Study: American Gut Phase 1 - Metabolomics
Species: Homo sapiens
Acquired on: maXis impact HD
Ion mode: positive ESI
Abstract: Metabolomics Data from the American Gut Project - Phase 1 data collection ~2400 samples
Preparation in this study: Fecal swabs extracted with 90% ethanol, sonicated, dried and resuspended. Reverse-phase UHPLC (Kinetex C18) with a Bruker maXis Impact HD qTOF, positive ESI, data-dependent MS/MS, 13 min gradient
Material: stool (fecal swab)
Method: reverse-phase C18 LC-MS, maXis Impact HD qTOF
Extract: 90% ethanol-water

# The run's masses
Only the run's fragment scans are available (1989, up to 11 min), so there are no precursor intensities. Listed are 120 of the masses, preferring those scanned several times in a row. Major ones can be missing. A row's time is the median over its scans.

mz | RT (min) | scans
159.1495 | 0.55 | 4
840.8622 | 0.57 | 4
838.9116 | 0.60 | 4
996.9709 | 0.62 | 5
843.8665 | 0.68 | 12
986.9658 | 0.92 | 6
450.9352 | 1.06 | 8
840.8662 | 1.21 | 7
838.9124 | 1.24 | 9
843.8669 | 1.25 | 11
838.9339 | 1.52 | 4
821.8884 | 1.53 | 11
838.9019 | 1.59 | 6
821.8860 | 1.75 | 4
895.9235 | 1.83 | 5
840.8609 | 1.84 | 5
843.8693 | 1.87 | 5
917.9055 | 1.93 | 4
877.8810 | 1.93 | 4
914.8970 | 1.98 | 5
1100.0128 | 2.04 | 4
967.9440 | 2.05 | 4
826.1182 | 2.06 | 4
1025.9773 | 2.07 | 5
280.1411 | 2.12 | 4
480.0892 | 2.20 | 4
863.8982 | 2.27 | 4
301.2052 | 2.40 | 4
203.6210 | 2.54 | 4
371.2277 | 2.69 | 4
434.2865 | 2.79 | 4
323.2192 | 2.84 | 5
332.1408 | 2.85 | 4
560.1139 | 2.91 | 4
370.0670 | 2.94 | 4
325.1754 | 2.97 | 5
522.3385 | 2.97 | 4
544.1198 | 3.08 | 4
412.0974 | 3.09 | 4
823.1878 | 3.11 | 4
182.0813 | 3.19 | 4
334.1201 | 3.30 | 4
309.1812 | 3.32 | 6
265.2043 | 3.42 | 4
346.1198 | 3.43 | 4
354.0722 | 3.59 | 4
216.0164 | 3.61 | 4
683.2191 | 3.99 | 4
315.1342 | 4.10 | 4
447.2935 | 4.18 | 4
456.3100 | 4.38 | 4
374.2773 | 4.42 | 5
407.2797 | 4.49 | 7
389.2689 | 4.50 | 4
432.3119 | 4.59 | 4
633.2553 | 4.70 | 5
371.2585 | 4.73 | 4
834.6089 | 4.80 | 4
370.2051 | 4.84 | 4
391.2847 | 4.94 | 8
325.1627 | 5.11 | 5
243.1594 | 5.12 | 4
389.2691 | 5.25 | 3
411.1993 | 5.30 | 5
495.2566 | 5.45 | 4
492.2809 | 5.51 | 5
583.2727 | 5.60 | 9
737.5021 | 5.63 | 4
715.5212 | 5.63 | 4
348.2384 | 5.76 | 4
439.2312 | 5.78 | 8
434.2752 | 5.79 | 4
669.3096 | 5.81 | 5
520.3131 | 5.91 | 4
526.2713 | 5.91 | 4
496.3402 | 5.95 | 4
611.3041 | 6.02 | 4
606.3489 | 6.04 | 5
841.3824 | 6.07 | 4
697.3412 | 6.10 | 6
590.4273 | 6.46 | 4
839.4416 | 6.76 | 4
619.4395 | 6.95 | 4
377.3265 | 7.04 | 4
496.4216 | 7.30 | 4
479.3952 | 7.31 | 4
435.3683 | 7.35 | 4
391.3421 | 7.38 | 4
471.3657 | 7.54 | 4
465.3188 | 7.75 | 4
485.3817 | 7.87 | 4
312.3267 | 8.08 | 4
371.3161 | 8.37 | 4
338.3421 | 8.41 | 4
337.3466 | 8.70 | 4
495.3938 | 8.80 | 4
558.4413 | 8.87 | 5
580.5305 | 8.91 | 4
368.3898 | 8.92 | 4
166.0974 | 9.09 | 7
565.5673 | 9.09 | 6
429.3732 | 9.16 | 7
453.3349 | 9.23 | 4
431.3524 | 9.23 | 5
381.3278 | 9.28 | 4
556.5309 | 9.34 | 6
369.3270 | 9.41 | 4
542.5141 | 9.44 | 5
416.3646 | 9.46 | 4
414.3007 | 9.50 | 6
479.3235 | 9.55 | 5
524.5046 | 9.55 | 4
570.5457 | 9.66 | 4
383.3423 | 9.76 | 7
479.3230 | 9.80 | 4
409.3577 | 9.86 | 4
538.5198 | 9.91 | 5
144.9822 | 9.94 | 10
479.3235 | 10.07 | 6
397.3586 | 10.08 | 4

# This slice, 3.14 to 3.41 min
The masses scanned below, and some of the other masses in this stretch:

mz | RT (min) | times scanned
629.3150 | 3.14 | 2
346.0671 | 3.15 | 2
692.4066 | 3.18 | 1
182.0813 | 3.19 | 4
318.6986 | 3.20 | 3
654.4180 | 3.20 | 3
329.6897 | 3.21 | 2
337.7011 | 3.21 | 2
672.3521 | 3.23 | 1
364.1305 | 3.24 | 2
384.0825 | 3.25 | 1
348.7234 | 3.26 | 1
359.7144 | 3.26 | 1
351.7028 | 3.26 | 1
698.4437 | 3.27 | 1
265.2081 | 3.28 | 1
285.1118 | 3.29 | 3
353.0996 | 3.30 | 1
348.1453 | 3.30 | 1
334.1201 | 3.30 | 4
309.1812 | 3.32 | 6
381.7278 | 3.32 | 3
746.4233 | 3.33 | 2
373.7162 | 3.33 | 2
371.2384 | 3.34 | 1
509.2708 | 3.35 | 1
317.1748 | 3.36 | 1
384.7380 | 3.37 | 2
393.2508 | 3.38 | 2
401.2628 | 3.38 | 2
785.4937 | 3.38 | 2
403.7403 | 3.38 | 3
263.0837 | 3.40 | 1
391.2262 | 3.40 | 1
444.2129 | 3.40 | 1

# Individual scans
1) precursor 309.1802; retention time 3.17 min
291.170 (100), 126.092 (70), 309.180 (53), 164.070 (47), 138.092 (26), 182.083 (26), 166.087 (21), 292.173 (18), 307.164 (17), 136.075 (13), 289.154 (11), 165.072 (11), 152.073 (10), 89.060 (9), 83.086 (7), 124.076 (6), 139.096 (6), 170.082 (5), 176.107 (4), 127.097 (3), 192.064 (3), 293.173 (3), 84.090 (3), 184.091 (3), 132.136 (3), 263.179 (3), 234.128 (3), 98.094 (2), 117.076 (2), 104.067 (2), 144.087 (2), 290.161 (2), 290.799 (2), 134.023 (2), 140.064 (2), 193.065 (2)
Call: The ion is C16H25N2O4+. (p = 0.94).
Annotated peaks: m/z 83.086 C6H11+; m/z 124.076 C7H10NO+; m/z 126.092 C7H12NO+; m/z 138.092 C8H12NO+; m/z 164.070 C9H10NO2+; m/z 166.087 C9H12NO2+; m/z 170.082 C8H12NO3+; m/z 291.170 C16H23N2O3+ (H2O lost); m/z 309.180 precursor

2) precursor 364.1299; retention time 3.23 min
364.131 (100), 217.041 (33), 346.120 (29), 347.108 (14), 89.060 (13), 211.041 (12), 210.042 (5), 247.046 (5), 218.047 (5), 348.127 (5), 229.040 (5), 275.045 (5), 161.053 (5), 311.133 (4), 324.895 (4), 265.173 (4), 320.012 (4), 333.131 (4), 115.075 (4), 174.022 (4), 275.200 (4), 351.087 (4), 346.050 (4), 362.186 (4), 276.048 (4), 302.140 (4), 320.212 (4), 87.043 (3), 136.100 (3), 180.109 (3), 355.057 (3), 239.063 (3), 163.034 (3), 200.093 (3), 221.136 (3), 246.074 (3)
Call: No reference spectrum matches. Formula: undetermined. Losses from the precursor: H2O to 346.120. By mass alone: 115.075 C6H11O2+, 89.060 C4H9O2+. Commonly read as 89.060 (polyethylene glycol unit), though other structures fit.

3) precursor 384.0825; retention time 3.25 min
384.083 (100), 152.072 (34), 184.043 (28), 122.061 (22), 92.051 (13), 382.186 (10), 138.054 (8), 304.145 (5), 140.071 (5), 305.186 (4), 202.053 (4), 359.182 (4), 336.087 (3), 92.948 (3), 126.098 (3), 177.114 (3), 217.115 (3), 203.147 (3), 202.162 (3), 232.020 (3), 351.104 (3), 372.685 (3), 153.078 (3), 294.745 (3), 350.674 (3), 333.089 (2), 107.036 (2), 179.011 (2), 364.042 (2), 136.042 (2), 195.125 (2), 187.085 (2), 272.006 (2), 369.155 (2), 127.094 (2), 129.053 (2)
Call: [M+H]+ of C16H15F2N3O4S; best candidate, uncertain: Pantoprazole, COc1ccnc(CS(=O)c2nc3cc(OC(F)F)ccc3[nH]2)c1OC. (p = 0.56). Likely class: Benzimidazoles.
Annotated peaks: m/z 122.061 C4H9FNO2+; m/z 136.042 C4H7FNO3+; m/z 152.072 C5H11FNO3+; m/z 202.053 C8H12NO3S+; m/z 384.083 precursor
Chance of each structure for C16H15F2N3O4S [M+H]+: Pantoprazole, COc1ccnc(CS(=O)c2nc3cc(OC(F)F)ccc3[nH]2)c1OC 0.56; COc1cc[n+]([O-])c(CSc2nc3ccc(OC(F)F)cc3[nH]2)c1OC 0.04; something else 0.40

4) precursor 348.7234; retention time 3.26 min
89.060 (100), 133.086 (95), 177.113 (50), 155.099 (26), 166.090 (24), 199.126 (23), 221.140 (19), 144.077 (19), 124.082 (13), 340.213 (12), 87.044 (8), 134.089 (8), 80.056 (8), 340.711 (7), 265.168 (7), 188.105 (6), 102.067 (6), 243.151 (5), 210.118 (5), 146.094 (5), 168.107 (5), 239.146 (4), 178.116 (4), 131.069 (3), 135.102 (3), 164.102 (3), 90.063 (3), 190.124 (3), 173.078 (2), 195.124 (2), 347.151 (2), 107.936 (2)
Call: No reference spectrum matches. Formula: undetermined. By mass alone: 144.077 C5H10N3O2+, 133.086 C6H13O3+, 89.060 C4H9O2+, 87.044 C4H7O2+. Commonly read as 133.086 (polyethylene glycol unit), 89.060 (polyethylene glycol unit), though other structures fit.

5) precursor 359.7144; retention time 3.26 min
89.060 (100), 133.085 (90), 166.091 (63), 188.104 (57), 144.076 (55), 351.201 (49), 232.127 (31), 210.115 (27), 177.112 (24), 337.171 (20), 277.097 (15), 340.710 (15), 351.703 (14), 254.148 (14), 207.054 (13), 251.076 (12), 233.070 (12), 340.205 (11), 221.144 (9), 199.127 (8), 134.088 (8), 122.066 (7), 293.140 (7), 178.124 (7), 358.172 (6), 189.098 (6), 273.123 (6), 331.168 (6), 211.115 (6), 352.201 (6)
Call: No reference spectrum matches. Formula: undetermined. By mass alone: 144.076 C5H10N3O2+, 89.060 C4H9O2+. Commonly read as 89.060 (polyethylene glycol unit), though other structures fit.

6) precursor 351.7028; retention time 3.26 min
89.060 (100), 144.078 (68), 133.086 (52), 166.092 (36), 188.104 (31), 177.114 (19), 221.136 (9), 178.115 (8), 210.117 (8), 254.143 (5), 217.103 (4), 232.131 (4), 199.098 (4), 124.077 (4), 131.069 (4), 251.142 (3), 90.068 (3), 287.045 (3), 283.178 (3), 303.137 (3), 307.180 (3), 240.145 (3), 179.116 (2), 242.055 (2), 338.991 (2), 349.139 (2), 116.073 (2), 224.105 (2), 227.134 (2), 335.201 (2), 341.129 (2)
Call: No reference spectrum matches. Formula: undetermined. By mass alone: 133.086 C6H13O3+, 89.060 C4H9O2+. Commonly read as 133.086 (polyethylene glycol unit), 89.060 (polyethylene glycol unit), though other structures fit.

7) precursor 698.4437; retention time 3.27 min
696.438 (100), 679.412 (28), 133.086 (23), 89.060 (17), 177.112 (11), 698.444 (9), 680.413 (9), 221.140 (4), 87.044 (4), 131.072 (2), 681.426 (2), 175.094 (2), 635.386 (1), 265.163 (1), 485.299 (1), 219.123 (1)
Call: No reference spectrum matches. Formula: undetermined. By mass alone: 133.086 C6H13O3+, 89.060 C4H9O2+. Commonly read as 133.086 (polyethylene glycol unit), 89.060 (polyethylene glycol unit), though other structures fit.

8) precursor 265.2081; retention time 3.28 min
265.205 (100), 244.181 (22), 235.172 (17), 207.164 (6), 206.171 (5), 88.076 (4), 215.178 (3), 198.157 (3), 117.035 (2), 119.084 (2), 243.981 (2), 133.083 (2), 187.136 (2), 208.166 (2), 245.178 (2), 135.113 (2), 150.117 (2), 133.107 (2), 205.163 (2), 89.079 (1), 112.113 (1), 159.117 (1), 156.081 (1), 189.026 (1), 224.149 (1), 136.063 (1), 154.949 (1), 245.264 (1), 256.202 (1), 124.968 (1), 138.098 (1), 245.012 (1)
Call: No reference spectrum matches. Formula: undetermined.

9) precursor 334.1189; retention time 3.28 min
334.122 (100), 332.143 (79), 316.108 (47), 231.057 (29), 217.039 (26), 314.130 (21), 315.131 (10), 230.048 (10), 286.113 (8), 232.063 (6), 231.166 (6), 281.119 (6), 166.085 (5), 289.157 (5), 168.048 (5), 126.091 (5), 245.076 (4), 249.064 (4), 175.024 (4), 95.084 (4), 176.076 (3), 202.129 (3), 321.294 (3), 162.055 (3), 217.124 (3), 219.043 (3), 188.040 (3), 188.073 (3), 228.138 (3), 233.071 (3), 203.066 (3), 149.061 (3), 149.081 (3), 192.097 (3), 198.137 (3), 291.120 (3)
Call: The ion is C16H17FN3O4+. A better scan would help confirm this.

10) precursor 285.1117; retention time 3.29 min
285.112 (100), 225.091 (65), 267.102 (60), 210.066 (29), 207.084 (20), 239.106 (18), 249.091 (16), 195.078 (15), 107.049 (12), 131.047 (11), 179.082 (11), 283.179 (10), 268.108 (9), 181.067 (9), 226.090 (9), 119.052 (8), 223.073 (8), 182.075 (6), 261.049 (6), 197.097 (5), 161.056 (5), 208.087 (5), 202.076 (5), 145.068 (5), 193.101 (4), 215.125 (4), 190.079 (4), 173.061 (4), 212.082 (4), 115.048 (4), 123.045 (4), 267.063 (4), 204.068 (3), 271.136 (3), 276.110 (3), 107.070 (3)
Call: The ion is C17H17O4+. A better scan would help confirm this. (p = 0.93).
Annotated peaks: m/z 107.049 C7H7O+; m/z 193.101 C15H13+ (C2H4O4 lost); m/z 197.097 C14H13O+ (C3H4O3 lost); m/z 225.091 C15H13O2+ (C2H4O2 lost); m/z 239.106 C16H15O2+ (CH2O2 lost); m/z 249.091 C17H13O2+ (2 H2O lost); m/z 267.102 C17H15O3+ (H2O lost); m/z 285.112 precursor

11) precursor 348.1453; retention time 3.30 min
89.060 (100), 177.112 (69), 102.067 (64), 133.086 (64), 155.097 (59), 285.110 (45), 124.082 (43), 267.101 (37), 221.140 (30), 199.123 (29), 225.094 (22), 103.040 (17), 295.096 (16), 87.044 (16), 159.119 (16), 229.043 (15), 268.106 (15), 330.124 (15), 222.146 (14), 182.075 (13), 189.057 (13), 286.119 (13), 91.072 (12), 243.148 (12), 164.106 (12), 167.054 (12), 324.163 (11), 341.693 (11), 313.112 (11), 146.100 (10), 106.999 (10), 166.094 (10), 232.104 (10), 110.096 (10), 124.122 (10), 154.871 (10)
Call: Tentative composition C18H22NO6+. A better scan would help confirm this.

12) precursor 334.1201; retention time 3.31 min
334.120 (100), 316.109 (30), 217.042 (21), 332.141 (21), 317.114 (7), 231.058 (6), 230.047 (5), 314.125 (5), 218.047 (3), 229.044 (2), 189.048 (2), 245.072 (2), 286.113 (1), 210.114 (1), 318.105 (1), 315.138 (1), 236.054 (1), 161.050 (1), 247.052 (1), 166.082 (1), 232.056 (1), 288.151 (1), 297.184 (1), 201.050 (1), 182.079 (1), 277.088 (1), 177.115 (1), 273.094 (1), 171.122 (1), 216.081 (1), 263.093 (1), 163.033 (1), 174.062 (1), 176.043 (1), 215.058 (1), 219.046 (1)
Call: C16H17FN3O4+; most likely C16H16FN3O4 as [M+H]+. No structure assigned. (p = 0.95). Likely class: Quinolines and derivatives.
Annotated peaks: m/z 217.042 C11H6FN2O2+; m/z 231.058 C12H8FN2O2+; m/z 316.109 C16H15FN3O3+ (H2O lost); m/z 334.120 precursor
Chance of each structure for C16H16FN3O4 [M+H]+: O=CNCCNc1cc2c(cc1F)c(=O)c(C(=O)O)cn2C1CC1 (in silico) 0.17; CC1COc2c(N3CC(N)C3)c(F)cc3c(=O)c(C(=O)O)cn1c23 0.08; something else 0.75

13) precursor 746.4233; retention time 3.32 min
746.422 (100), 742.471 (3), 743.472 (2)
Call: Tentative composition C32H66NaO17+. What was isolated is the M+1 isotope of that ion.

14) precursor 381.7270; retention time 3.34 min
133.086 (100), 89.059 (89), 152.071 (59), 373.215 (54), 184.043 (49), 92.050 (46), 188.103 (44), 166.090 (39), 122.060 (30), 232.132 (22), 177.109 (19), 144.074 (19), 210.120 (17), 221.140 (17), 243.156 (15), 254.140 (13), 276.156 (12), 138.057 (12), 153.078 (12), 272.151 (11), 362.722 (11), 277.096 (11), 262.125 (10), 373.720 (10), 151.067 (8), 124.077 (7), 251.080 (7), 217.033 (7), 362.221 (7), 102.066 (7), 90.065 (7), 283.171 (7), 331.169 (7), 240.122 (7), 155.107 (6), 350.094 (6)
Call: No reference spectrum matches. Formula: undetermined. By mass alone: 155.107 C9H15O2+, 152.071 C8H10NO2+, 133.086 C6H13O3+, 124.077 C7H10NO+, 122.060 C7H8NO+, 102.066 C3H8N3O+, 92.050 C6H6N+, 89.059 C4H9O2+. Commonly read as 133.086 (polyethylene glycol unit), 89.059 (polyethylene glycol unit), though other structures fit.

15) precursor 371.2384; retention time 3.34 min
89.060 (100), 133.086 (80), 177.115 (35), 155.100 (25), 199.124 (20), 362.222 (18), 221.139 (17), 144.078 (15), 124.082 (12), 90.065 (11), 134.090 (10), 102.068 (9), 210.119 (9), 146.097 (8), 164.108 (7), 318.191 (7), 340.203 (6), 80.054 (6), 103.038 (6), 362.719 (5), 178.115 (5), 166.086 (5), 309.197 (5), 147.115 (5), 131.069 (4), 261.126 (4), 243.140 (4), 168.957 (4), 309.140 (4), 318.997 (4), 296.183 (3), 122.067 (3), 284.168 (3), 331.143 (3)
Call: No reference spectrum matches. Formula: undetermined. By mass alone: 164.108 C10H14NO+, 146.097 C10H12N+, 89.060 C4H9O2+. Commonly read as 89.060 (polyethylene glycol unit), though other structures fit.

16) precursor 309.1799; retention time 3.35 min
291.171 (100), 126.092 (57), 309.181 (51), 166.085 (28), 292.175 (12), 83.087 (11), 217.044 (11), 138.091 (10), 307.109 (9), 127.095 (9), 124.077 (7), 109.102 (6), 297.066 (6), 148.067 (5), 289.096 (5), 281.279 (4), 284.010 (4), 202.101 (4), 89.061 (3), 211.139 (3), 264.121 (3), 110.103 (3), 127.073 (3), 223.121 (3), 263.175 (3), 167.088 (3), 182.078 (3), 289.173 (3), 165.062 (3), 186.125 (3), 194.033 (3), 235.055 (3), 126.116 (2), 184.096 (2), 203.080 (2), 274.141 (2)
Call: C16H25N2O4+; most likely C16H24N2O4 as [M+H]+. No structure assigned. A better scan would help confirm this. (p = 0.72).
Annotated peaks: m/z 109.102 C8H13+; m/z 126.092 C7H12NO+; m/z 138.091 C8H12NO+; m/z 291.171 C16H23N2O3+ (H2O lost); m/z 309.181 precursor

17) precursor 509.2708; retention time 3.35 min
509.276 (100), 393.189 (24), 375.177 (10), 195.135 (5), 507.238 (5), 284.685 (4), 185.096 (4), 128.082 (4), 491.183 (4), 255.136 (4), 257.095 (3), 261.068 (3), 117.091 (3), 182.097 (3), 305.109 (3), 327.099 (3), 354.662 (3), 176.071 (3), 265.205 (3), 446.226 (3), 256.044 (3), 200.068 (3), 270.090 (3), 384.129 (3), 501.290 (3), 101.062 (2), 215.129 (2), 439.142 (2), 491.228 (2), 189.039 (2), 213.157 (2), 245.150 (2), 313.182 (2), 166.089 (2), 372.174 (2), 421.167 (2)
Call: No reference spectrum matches. Formula: undetermined. By mass alone: 128.082 C5H10N3O+, 117.091 C6H13O2+.

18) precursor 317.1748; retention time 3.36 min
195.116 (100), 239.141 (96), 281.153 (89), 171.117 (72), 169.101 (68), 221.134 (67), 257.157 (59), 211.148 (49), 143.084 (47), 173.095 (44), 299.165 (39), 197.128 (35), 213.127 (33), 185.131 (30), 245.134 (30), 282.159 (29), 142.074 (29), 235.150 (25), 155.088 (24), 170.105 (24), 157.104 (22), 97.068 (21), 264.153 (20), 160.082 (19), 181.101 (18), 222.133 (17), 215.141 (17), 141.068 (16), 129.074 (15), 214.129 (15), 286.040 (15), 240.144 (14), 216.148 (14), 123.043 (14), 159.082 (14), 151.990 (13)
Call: Tentative composition C19H25O4+. This spectrum alone may not be enough to confirm it.

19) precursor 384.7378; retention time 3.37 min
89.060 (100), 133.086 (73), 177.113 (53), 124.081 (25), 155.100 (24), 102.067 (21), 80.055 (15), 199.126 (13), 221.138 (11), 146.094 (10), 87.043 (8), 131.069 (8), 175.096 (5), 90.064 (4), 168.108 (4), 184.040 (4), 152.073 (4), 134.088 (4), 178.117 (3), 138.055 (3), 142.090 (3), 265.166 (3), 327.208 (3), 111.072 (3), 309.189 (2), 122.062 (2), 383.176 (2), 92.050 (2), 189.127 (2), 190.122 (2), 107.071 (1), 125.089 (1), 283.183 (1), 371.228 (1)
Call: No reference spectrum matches. Formula: undetermined. By mass alone: 133.086 C6H13O3+, 89.060 C4H9O2+. Commonly read as 133.086 (polyethylene glycol unit), 89.060 (polyethylene glycol unit), though other structures fit.

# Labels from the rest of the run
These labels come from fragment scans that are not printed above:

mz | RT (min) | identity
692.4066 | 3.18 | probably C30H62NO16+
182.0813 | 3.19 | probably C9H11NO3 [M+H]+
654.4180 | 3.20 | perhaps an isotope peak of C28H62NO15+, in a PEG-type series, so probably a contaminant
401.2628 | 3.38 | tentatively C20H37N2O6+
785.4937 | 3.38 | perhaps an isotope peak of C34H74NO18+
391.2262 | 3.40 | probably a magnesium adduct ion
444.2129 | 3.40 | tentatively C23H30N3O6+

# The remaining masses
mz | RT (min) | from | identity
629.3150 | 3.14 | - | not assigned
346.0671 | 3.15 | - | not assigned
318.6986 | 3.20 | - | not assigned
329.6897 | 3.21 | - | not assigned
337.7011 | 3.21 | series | likely an ethoxylated polymer, one of a series 44.026 Da apart in neutral mass
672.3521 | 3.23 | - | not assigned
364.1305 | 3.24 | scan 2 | not assigned
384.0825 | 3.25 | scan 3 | tentatively Pantoprazole, C16H15F2N3O4S [M+H]+
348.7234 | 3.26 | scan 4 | not assigned
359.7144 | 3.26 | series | likely an ethoxylated polymer, one of a series 44.026 Da apart in neutral mass
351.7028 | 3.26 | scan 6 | not assigned
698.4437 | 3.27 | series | likely an ethoxylated polymer, one of a series 44.026 Da apart in neutral mass
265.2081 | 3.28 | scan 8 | not assigned
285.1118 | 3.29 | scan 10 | probably C17H17O4+
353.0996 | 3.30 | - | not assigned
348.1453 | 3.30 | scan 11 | tentatively C18H22NO6+
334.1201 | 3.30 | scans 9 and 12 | probably C16H16FN3O4 [M+H]+
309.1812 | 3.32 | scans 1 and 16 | probably C16H24N2O4 [M+H]+
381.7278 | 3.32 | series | likely an ethoxylated polymer, one of a series 44.026 Da apart in neutral mass
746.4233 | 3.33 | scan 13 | perhaps an isotope peak of C32H66NaO17+
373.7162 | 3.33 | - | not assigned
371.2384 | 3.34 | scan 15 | not assigned
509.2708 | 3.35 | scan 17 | not assigned
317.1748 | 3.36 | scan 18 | tentatively C19H25O4+
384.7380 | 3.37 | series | likely an ethoxylated polymer, one of a series 44.026 Da apart in neutral mass
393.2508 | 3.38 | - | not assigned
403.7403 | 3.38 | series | likely an ethoxylated polymer, one of a series 44.026 Da apart in neutral mass
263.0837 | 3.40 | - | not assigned